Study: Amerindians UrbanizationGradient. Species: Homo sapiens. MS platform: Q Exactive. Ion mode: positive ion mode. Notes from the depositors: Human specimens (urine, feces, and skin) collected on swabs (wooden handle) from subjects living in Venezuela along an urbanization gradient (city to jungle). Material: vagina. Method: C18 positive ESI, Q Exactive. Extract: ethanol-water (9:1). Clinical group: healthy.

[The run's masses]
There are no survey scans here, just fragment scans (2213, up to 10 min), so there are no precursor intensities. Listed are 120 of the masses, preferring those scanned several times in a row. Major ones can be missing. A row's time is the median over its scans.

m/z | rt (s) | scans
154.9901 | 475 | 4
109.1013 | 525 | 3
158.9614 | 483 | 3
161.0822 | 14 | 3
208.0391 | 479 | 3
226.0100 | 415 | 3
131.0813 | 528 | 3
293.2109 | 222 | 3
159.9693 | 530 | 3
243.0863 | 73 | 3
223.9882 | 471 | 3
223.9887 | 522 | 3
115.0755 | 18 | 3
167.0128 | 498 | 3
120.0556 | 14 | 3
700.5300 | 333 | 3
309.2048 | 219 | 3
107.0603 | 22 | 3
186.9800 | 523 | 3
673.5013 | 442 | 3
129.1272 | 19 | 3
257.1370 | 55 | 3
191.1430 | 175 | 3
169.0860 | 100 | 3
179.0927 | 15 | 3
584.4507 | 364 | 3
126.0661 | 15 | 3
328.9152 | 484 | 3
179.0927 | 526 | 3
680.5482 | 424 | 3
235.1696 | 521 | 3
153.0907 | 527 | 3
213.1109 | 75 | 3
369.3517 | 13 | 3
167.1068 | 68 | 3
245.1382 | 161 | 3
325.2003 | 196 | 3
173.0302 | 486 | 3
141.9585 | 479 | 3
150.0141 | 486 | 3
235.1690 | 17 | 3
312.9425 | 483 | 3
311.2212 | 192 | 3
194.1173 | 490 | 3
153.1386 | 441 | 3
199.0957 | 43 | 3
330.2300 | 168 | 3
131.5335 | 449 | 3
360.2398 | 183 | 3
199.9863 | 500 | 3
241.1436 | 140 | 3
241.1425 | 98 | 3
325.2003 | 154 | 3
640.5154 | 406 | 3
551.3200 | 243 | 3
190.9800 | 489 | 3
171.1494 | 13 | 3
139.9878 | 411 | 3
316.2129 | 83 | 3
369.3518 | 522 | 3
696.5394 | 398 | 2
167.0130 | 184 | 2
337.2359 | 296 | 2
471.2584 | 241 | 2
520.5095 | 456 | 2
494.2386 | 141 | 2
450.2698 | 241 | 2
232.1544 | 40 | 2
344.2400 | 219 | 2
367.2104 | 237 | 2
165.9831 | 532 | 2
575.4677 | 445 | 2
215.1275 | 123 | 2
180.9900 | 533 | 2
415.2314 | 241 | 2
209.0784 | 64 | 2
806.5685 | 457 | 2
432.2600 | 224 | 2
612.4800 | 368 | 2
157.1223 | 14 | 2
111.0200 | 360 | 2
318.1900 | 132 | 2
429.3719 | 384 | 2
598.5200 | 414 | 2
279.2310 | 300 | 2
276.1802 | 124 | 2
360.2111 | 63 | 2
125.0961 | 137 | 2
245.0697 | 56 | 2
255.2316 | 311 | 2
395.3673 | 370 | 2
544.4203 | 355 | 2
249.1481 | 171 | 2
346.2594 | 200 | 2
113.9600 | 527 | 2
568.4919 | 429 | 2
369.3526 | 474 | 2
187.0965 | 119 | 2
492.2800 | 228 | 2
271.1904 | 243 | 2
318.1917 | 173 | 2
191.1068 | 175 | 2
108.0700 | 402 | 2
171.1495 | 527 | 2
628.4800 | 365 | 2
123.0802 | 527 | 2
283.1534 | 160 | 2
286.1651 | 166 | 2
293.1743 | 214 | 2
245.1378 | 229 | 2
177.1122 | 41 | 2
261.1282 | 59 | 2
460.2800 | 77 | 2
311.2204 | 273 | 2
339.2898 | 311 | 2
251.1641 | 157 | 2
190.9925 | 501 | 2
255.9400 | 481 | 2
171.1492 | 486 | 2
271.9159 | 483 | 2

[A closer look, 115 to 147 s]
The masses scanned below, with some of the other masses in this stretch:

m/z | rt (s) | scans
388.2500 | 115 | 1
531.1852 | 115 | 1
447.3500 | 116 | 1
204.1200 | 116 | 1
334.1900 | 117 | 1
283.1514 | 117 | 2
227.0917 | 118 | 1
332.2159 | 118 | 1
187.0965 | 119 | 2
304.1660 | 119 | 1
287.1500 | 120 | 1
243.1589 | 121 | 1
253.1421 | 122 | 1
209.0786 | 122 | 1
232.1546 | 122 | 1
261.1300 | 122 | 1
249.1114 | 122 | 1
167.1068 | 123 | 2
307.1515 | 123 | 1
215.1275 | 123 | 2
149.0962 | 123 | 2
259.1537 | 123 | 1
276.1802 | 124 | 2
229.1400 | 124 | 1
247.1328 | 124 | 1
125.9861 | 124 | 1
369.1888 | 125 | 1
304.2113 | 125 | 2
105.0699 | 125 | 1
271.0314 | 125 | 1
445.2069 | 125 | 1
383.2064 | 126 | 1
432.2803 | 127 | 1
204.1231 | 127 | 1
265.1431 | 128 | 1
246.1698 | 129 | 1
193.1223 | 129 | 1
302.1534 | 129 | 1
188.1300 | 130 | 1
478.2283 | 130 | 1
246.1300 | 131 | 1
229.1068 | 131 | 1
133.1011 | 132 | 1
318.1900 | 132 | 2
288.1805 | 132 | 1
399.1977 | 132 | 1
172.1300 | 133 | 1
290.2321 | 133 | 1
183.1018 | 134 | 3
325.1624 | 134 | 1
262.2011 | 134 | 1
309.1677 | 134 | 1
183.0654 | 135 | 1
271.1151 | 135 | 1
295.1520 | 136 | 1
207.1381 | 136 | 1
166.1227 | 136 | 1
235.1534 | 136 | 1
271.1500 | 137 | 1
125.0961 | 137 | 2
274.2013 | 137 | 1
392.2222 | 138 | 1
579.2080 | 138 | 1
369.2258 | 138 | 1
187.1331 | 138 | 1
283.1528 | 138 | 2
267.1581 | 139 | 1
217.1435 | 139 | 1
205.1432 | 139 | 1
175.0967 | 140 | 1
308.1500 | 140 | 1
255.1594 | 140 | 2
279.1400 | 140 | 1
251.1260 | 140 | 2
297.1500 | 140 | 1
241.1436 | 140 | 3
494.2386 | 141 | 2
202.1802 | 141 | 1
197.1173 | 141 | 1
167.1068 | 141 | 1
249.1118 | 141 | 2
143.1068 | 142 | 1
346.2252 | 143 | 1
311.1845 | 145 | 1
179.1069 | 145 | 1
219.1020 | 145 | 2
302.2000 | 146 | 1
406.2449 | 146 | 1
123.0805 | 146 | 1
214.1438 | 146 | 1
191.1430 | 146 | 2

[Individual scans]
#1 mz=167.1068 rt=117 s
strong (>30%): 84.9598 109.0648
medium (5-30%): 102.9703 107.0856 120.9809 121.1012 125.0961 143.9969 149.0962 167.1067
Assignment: Ion C10H15O2+, likely [M+H]+ of C10H14O2; structure open. Much of the strong signal is not assigned to this ion.

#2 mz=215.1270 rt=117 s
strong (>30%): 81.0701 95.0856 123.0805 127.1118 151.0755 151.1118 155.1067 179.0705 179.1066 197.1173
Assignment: Precursor loses H2O to 197.1173, 2 H2O to 179.1066, C2H4O2 to 155.1067, CH2O2 + H2O to 151.1118. Fragments with one fitting formula: 95.0856 C7H11+, 81.0701 C6H9+. Formula: undetermined. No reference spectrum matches.

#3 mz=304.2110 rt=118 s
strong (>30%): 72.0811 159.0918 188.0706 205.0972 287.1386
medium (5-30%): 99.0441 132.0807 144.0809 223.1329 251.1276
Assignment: Tentative composition C15H30NO5+. This scan alone may not settle the call. Much of the strong signal is not assigned to this ion.

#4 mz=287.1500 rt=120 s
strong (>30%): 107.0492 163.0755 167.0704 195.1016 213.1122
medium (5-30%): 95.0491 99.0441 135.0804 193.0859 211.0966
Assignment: Ion C14H23O6+, likely [M+H]+ of C14H22O6; structure open.
Ranked candidates for C14H22O6 [M+H]+: COc1cc(CCCO)cc(OC)c1OC(CO)CO 13% | none of these 87%
Assigned peaks: 95.0491: C6H7O+ | 99.0441: C5H7O2+ | 107.0492: C7H7O+ | 167.0704: C9H11O3+ | 193.0859: C11H13O3+ | 195.1016: C11H15O3+ (loss of C3H8O3) | 211.0966: C11H15O4+ (loss of C3H8O2) | 213.1122: C11H17O4+ (loss of C3H6O2)

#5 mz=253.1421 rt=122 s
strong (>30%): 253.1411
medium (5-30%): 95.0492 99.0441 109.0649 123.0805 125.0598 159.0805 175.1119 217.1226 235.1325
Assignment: Precursor loses H2O to 235.1325. Formula candidates: C14H21O4+ 0.87. The first would be C14H20O4 as [M+H]+. Under C14H21O4+: fragments: 235.1325 C14H19O3+, 217.1226 C14H17O2+, 175.1119 C12H15O+, 159.0805 C11H11O+, 125.0598 C7H9O2+, 109.0649 C7H9O+, 99.0441 C5H7O2+, 95.0492 C6H7O+. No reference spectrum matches. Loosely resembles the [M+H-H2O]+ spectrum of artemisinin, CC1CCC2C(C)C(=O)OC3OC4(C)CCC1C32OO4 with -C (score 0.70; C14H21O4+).

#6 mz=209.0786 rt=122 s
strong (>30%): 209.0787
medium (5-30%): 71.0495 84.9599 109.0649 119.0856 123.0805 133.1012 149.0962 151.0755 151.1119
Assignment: Formula: undetermined. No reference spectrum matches.

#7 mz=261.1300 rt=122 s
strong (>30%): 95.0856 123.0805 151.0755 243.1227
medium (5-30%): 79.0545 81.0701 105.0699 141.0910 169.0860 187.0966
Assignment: [M+Na]+ of C10H22O6; best candidate, uncertain: pentaethylene glycol, OCCOCCOCCOCCOCCO. Another ion of the same compound would help confirm this.
Assigned peaks: 79.0545: C6H7+ | 81.0701: C6H9+ | 95.0856: C7H11+ | 105.0699: C8H9+ | 141.0910: C8H13O2+ | 151.0755: C9H11O2+ | 169.0860: C9H13O3+ | 187.0966: C9H15O4+

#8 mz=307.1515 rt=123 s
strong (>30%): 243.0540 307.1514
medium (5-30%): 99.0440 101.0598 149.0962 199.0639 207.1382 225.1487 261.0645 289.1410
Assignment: Precursor loses H2O to 289.1410. Formula: undetermined. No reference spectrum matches.

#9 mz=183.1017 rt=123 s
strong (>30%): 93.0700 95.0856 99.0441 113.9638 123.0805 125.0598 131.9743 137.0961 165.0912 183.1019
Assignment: Ion C10H15O3+, likely [M+H]+ of C10H14O3; structure open.
Assigned peaks: 93.0700: C7H9+ (loss of C3H6O3) | 95.0856: C7H11+ (loss of C3H4O3) | 99.0441: C5H7O2+ (loss of C5H8O) | 125.0598: C7H9O2+ (loss of C3H6O) | 137.0961: C9H13O+ (loss of CH2O2) | 165.0912: C10H13O2+ (loss of H2O) | 183.1019: precursor

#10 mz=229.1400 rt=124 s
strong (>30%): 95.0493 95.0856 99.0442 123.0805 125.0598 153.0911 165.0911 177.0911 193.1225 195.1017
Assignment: Formula: undetermined. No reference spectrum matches.

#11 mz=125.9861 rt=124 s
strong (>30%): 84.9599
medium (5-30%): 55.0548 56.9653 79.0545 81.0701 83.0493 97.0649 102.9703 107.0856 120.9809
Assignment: Formula: undetermined. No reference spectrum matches.

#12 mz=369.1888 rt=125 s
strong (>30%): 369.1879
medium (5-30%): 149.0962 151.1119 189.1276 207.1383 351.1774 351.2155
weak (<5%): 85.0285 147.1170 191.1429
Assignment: Precursor loses H2O to 351.1774, C6H12O6 to 189.1276. Fragments with one fitting formula: 147.1170 C11H15+, 85.0285 C4H5O2+. Formula candidates: C14H29N2O9+ 0.12. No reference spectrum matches.

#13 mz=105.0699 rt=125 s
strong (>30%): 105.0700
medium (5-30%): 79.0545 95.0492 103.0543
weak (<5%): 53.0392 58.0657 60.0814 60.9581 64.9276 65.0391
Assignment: The ion is C8H9+.

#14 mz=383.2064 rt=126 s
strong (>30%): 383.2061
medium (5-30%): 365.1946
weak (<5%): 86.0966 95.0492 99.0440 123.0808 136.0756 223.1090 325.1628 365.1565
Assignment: Precursor loses H2O to 365.1946. Fragments with one fitting formula: 86.0966 C5H12N+. Formula candidates: C14H32N4O6P+ 0.11. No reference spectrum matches.

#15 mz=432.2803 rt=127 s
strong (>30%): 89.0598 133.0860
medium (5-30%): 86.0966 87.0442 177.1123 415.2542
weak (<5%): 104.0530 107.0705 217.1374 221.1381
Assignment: [M+NH4]+ of C18H38O10, probably Nonaethylene glycol, OCCOCCOCCOCCOCCOCCOCCOCCOCCO. Likely class: Organooxygen compounds.
Ranked candidates for C18H38O10 [M+NH4]+: Nonaethylene glycol, OCCOCCOCCOCCOCCOCCOCCOCCOCCO 87% | none of these 13%
Assigned peaks: 87.0442: C4H7O2+ | 89.0598: C4H9O2+ (*CCOCCO) | 177.1123: C8H17O4+ (*CCOCCOCCOCCO) | 415.2542: C18H39O10+ (loss of NH3)

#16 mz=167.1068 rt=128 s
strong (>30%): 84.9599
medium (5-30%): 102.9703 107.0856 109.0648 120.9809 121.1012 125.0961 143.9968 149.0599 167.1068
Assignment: Ion C10H15O2+, likely [M+H]+ of C10H14O2; structure open. Much of the strong signal is not assigned to this ion.

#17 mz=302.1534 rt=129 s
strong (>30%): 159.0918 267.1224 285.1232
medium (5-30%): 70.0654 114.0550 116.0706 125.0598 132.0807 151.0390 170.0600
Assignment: Fragments with one fitting formula: 132.0807 C9H10N+, 116.0706 C5H10NO2+, 114.0550 C5H8NO2+, 70.0654 C4H8N+. Formula: undetermined. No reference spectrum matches.

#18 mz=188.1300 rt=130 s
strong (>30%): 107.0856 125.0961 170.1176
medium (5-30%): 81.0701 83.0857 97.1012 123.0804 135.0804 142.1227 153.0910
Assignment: Ion C9H18NO3+, likely [M+H]+ of C9H17NO3; structure open.
Assigned peaks: 81.0701: C6H9+ | 83.0857: C6H11+ | 97.1012: C7H13+ (loss of C2H5NO3) | 107.0856: C8H11+ | 142.1227: C8H16NO+ (loss of CH2O2) | 153.0910: C9H13O2+ (loss of H2O + NH3) | 170.1176: C9H16NO2+ (loss of H2O)

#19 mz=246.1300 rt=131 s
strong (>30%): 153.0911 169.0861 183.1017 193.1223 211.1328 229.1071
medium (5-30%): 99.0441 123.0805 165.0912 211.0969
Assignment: Formula: undetermined. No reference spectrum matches.

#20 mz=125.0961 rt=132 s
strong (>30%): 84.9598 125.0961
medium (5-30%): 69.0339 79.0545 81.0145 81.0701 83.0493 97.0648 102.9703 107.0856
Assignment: Ion C8H13O+, likely [M+H]+ of C8H12O; structure open.

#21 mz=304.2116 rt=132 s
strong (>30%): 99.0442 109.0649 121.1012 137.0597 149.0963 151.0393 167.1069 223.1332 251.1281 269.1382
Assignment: Tentative composition C15H30NO5+. Another ion of the same compound would help confirm this.
Assigned peaks: 99.0442: C5H7O2+ | 109.0649: C7H9O+ | 137.0597: C8H9O2+ | 151.0393: C8H7O3+ | 167.1069: C10H15O2+ | 223.1332: C13H19O3+

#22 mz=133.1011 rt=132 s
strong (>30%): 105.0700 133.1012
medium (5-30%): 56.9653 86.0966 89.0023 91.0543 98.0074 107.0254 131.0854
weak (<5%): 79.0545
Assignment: Precursor loses C2H4 to 105.0700, C3H6 to 91.0543. Fragments with one fitting formula: 131.0854 C10H11+, 105.0700 C8H9+, 91.0543 C7H7+, 79.0545 C6H7+. Formula: undetermined. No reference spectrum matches.

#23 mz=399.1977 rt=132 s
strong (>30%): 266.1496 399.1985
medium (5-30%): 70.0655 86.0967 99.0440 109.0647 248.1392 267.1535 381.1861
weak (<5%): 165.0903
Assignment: Precursor loses H2O to 381.1861. Fragments with one fitting formula: 86.0967 C5H12N+, 70.0655 C4H8N+. Formula: undetermined. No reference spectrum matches.

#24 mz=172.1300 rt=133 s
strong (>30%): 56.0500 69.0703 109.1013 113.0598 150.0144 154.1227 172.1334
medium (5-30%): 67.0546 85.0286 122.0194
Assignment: Formula: undetermined. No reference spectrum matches.

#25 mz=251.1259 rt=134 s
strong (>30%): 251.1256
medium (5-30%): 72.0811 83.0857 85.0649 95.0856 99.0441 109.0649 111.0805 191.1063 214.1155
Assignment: Tentative composition C12H20NaO4+.
Assigned peaks: 83.0857: C6H11+ | 85.0649: C5H9O+ | 95.0856: C7H11+ | 99.0441: C5H7O2+ | 109.0649: C7H9O+ | 111.0805: C7H11O+ | 191.1063: C12H15O2+ | 251.1256: precursor

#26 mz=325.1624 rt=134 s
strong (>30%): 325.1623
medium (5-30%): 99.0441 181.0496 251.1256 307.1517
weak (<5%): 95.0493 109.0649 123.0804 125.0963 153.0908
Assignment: Ion C15H26NaO6+, likely [M+Na]+ of C15H26O6; structure open.
Assigned peaks: 95.0493: C6H7O+ | 99.0441: C5H7O2+ | 109.0649: C7H9O+ | 153.0908: C9H13O2+ | 251.1256: C12H20NaO4+ (loss of C3H6O2) | 307.1517: C15H24NaO5+ (loss of H2O) | 325.1623: precursor

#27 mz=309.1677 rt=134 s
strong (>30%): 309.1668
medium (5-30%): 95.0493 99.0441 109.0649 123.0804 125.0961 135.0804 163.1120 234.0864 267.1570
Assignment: Tentative composition C15H26NaO5+.
Assigned peaks: 95.0493: C6H7O+ | 99.0441: C5H7O2+ | 109.0649: C7H9O+ | 163.1120: C11H15O+ | 267.1570: C13H24NaO4+ (loss of C2H2O) | 309.1668: precursor

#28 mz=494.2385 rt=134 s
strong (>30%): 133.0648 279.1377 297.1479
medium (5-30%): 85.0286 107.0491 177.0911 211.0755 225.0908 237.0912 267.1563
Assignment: Ion C25H36NO9+, likely [M+NH4]+ of C25H32O9; structure open.
Assigned peaks: 85.0286: C4H5O2+ | 107.0491: C7H7O+ | 133.0648: C9H9O+ | 177.0911: C11H13O2+ | 211.0755: C14H11O2+ | 225.0908: C15H13O2+ | 237.0912: C16H13O2+ | 297.1479: C19H21O3+

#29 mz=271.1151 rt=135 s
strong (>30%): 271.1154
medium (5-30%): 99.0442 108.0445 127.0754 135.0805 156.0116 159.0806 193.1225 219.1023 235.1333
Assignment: Tentative composition C11H20NaO6+. Another ion of the same compound would help confirm this.
Assigned peaks: 99.0442: C5H7O2+ | 127.0754: C7H11O2+ | 271.1154: precursor

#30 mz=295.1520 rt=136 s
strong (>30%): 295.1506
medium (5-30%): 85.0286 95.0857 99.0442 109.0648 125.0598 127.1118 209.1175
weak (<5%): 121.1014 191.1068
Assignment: Ion C14H24NaO5+, likely [M+Na]+ of C14H24O5; structure open.
Assigned peaks: 85.0286: C4H5O2+ | 95.0857: C7H11+ | 99.0442: C5H7O2+ | 109.0648: C7H9O+ | 125.0598: C7H9O2+ | 127.1118: C8H15O+ | 191.1068: C12H15O2+ | 209.1175: C12H17O3+ | 295.1506: precursor

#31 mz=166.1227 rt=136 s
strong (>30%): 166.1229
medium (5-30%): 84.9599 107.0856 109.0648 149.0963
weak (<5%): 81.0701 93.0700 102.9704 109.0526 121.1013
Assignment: The ion is C10H16NO+.
Assigned peaks: 81.0701: C6H9+ (loss of C4H7NO) | 93.0700: C7H9+ (loss of C3H7NO) | 107.0856: C8H11+ (loss of C2H5NO) | 109.0526: C6H7NO+• | 109.0648: C7H9O+ (loss of C3H7N) | 166.1229: precursor

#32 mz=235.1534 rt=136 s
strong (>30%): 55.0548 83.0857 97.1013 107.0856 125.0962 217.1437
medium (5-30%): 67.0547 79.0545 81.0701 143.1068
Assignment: Tentatively the lipid MG 8:0;O (C11H22O5, [M+H]+).
Assigned peaks: 55.0548: C4H7+ | 67.0547: C5H7+ | 79.0545: C6H7+ | 81.0701: C6H9+ | 83.0857: C6H11+ | 97.1013: C7H13+ | 107.0856: C8H11+ | 143.1068: C8H15O2+ (loss of C3H8O3) | 217.1437: C11H21O4+ (loss of H2O)

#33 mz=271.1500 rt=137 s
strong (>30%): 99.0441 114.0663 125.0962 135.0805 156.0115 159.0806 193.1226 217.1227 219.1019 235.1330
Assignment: Formula: undetermined. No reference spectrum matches.

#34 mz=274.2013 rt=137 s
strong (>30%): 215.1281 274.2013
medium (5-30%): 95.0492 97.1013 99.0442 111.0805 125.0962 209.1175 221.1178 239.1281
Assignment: Ion C14H28NO4+, likely [M]+ of C14H28NO4; structure open.
Ranked candidates for C14H28NO4 [M]+: 2-(8-carboxyoctanoyloxy)ethyl-trimethylazanium, C[N+](C)(C)CCOC(=O)CCCCCCCC(=O)O (in silico) 11% | none of these 89%
Assigned peaks: 95.0492: C6H7O+ | 97.1013: C7H13+ | 99.0442: C5H7O2+ | 111.0805: C7H11O+ | 215.1281: C11H19O4+ (loss of C3H9N) | 274.2013: precursor

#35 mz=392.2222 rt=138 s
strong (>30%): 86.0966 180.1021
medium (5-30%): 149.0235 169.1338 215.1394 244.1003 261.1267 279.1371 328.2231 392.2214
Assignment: Ion C17H34N3O5S+, likely [M+H]+ of C17H33N3O5S; structure open. Likely class: Polypeptides.
Assigned peaks: 86.0966: C5H12N+ | 149.0235: C8H5O3+ | 169.1338: C9H17N2O+ | 180.1021: C10H14NO2+ | 215.1394: C10H19N2O3+ | 244.1003: C11H18NO3S+ | 261.1267: C11H21N2O3S+ | 279.1371: C11H23N2O4S+ | 328.2231: C16H30N3O4+ (loss of CH4OS) | 392.2214: precursor

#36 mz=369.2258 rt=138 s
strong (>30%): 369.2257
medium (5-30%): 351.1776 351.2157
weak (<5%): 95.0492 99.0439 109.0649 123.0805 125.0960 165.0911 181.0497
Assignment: Precursor loses H2O to 351.2157. Formula: undetermined. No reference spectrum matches.

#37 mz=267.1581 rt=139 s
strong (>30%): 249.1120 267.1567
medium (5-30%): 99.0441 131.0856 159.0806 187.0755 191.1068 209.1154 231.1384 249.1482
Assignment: Precursor loses H2O to 249.1482, 2 H2O to 231.1384. Fragments with one fitting formula: 131.0856 C10H11+. Formula: undetermined. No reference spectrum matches.

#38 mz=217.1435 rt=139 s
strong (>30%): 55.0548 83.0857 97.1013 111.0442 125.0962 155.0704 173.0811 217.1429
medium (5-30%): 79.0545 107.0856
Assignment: Elutes with scan 32, and the two masses fit one molecule, C11H22O5, as [M+H]+ there and [M+H-H2O]+ here. Without that clue: [M+H]+ of C11H20O4; a weak lead is 10-Methoxy-10-oxodecanoic acid, COC(=O)CCCCCCCCC(=O)O or something close to it.
Assigned peaks: 55.0548: C4H7+ | 79.0545: C6H7+ | 83.0857: C6H11+ | 97.1013: C7H13+ | 107.0856: C8H11+ | 111.0442: C6H7O2+ | 155.0704: C8H11O3+ | 173.0811: C8H13O4+ (loss of C3H8) | 217.1429: precursor

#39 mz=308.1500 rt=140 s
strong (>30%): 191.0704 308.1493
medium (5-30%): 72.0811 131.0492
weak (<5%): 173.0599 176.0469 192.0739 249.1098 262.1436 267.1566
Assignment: Tentative composition C16H22NO5+.
Assigned peaks: 72.0811: C4H10N+ | 131.0492: C9H7O+ | 191.0704: C11H11O3+ | 262.1436: C15H20NO3+ (loss of CH2O2) | 308.1493: precursor

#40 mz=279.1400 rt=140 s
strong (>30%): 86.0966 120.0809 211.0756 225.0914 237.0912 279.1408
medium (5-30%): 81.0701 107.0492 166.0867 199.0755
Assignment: Fragments with one fitting formula: 81.0701 C6H9+. Formula: undetermined. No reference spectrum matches.

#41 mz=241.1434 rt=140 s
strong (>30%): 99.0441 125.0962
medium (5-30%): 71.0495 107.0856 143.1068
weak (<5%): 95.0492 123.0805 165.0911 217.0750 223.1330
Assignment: Ion C13H21O4+, likely [M+H]+ of C13H20O4; structure open.
Ranked candidates for C13H20O4 [M+H]+: 6,6-dimethylundecane-2,5,7,10-tetrone, CC(=O)CCC(=O)C(C)(C)C(=O)CCC(C)=O (in silico) 13% | tridecane-2,5,9,12-tetrone, CC(=O)CCC(=O)CCCC(=O)CCC(C)=O 8% | CC12CCC3(OO1)C(C)(C)CCC(=O)C3(C)O2 3% | none of these 76%
Assigned peaks: 71.0495: C4H7O+ | 99.0441: C5H7O2+ | 107.0856: C8H11+ | 143.1068: C8H15O2+ (loss of C5H6O2) | 223.1330: C13H19O3+ (loss of H2O)

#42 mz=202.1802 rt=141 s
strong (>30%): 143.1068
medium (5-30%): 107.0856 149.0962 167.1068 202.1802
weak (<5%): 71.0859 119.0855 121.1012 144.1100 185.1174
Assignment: [M]+ of C11H24NO2, probably Hexanoylcholine, CCCCCC(=O)OCC[N+](C)(C)C. Likely class: Organonitrogen compounds.
Ranked candidates for C11H24NO2 [M]+: Hexanoylcholine, CCCCCC(=O)OCC[N+](C)(C)C 72% | none of these 28%
Assigned peaks: 107.0856: C8H11+ | 143.1068: C8H15O2+ (*CCOC(=O)CCCCC) | 202.1802: precursor

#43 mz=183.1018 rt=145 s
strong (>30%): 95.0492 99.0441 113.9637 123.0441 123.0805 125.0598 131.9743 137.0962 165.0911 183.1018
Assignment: Ion C10H15O3+, likely [M+H]+ of C10H14O3; structure open.
Assigned peaks: 95.0492: C6H7O+ (loss of C4H8O2) | 99.0441: C5H7O2+ (loss of C5H8O) | 123.0441: C7H7O2+ (loss of C3H8O) | 125.0598: C7H9O2+ (loss of C3H6O) | 137.0962: C9H13O+ (loss of CH2O2) | 165.0911: C10H13O2+ (loss of H2O) | 183.1018: precursor

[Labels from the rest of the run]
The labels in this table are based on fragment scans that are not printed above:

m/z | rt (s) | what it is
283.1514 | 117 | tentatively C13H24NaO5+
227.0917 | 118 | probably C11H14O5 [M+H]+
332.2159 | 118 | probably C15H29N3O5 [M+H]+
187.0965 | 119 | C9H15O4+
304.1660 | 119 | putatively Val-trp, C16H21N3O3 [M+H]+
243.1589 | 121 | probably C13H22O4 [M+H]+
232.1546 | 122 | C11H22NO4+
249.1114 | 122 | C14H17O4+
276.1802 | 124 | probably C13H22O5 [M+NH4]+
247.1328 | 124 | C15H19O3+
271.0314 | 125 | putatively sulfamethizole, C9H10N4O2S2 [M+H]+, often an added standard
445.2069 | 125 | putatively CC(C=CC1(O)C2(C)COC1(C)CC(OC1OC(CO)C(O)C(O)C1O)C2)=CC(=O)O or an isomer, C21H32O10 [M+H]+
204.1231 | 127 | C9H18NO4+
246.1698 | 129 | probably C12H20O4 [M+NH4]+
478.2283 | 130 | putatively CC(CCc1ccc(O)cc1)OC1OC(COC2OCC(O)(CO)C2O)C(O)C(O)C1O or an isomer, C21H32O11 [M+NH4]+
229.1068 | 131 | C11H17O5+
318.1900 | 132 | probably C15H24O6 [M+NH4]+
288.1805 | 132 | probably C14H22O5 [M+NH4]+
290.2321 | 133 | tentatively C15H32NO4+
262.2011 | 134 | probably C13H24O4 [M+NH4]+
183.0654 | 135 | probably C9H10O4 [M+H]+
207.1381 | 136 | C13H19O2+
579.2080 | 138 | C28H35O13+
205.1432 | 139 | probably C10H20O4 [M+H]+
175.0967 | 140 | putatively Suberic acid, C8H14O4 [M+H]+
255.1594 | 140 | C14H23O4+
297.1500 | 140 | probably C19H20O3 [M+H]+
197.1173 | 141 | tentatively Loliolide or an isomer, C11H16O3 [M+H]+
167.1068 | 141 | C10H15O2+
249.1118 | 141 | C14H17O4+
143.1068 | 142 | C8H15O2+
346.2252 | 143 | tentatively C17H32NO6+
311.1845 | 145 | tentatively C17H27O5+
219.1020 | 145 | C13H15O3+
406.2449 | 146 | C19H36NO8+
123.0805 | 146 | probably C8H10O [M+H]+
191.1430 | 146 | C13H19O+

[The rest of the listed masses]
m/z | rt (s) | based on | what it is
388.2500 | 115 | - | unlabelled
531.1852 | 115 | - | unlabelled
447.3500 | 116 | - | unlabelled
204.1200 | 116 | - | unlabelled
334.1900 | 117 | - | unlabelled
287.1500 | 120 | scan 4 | probably C14H22O6 [M+H]+
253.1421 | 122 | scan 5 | unlabelled
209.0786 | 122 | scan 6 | unlabelled
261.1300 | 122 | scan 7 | tentatively pentaethylene glycol, C10H22O6 [M+Na]+, usually a lab contaminant
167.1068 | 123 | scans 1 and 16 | probably C10H14O2 [M+H]+ (the spectrum may be mixed)
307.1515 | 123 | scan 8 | unlabelled
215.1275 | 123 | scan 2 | unlabelled
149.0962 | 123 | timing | probably [M+H-H2O]+ of the molecule that gives 167.1068 (C10H14O2)
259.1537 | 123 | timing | probably [M+H]+ of the molecule that gives 276.1802 (C13H22O5)
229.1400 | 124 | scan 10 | unlabelled
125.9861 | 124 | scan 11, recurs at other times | unlabelled (perhaps background, or a peak's tail)
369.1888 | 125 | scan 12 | unlabelled
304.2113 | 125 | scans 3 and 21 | tentatively C15H30NO5+ (the spectrum may be mixed)
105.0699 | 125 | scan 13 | probably C8H9+
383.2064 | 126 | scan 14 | unlabelled
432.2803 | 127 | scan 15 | likely Nonaethylene glycol, C18H38O10 [M+NH4]+, usually a lab contaminant
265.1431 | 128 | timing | probably [M+H-2H2O]+ of the molecule that gives 318.1900 (C15H24O6)
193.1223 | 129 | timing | probably [M+H-2H2O]+ of the molecule that gives 246.1698 (C12H20O4)
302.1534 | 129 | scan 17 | unlabelled
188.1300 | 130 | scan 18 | probably C9H17NO3 [M+H]+
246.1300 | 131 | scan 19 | unlabelled
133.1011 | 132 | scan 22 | unlabelled
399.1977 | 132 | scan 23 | unlabelled
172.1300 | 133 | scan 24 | unlabelled
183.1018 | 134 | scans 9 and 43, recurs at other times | probably C10H14O3 [M+H]+ (perhaps background, or a peak's tail)
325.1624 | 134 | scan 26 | probably C15H26O6 [M+Na]+
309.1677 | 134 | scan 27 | tentatively C15H26NaO5+
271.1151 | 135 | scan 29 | tentatively C11H20NaO6+
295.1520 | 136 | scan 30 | probably C14H24O5 [M+Na]+
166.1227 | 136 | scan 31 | C10H16NO+
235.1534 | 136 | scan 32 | tentatively MG 8:0;O, C11H22O5 [M+H]+
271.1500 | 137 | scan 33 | unlabelled
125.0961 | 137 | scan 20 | probably C8H12O [M+H]+
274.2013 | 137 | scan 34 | probably C14H28NO4 [M]+
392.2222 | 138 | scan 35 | probably C17H33N3O5S [M+H]+
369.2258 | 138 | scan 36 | unlabelled
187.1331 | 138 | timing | probably [M+H-H2O]+ of the molecule that gives 205.1432 (C10H20O4)
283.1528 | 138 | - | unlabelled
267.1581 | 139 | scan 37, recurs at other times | unlabelled (perhaps background, or a peak's tail)
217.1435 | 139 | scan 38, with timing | tentatively 10-Methoxy-10-oxodecanoic acid or an isomer, C11H20O4 [M+H]+, usually a lab contaminant, though it may just be [M+H-H2O]+ of the molecule that gives 235.1534 (tentatively MG 8:0;O)
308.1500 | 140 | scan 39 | tentatively C16H22NO5+
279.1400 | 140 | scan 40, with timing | probably [M+H-H2O]+ of the molecule that gives 297.1500 (C19H20O3)
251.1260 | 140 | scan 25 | tentatively C12H20NaO4+
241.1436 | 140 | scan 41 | probably C13H20O4 [M+H]+
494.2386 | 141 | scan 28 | probably C25H32O9 [M+NH4]+
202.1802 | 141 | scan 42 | likely Hexanoylcholine, C11H24NO2 [M]+
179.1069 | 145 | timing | probably [M+H-H2O]+ of the molecule that gives 197.1173 (tentatively Loliolide or an isomer)
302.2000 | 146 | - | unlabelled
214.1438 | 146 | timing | probably [M+NH4]+ of the molecule that gives 197.1173 (tentatively Loliolide or an isomer)

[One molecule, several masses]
- At 123 s, 2 masses probably come from one molecule, C10H14O2: 167.1068 [M+H]+ and 149.0962 [M+H-H2O]+.
- At 124 s, 2 masses probably come from one molecule, C13H22O5: 276.1802 [M+NH4]+ and 259.1537 [M+H]+.
- At 129 s, 2 masses probably come from one molecule, C12H20O4: 246.1698 [M+NH4]+ and 193.1223 [M+H-2H2O]+.
- At 132 s, 2 masses probably come from one molecule, C15H24O6: 318.1900 [M+NH4]+ and 265.1431 [M+H-2H2O]+.
- At 139 s, 2 masses probably come from one molecule, C10H20O4: 205.1432 [M+H]+ and 187.1331 [M+H-H2O]+.
- At 140 s, 2 masses probably come from one molecule, C19H20O3: 297.1500 [M+H]+ and 279.1400 [M+H-H2O]+.
- At 141 s, 3 masses probably come from one molecule, tentatively Loliolide or an isomer (C11H16O3): 197.1173 [M+H]+, 214.1438 [M+NH4]+ and 179.1069 [M+H-H2O]+.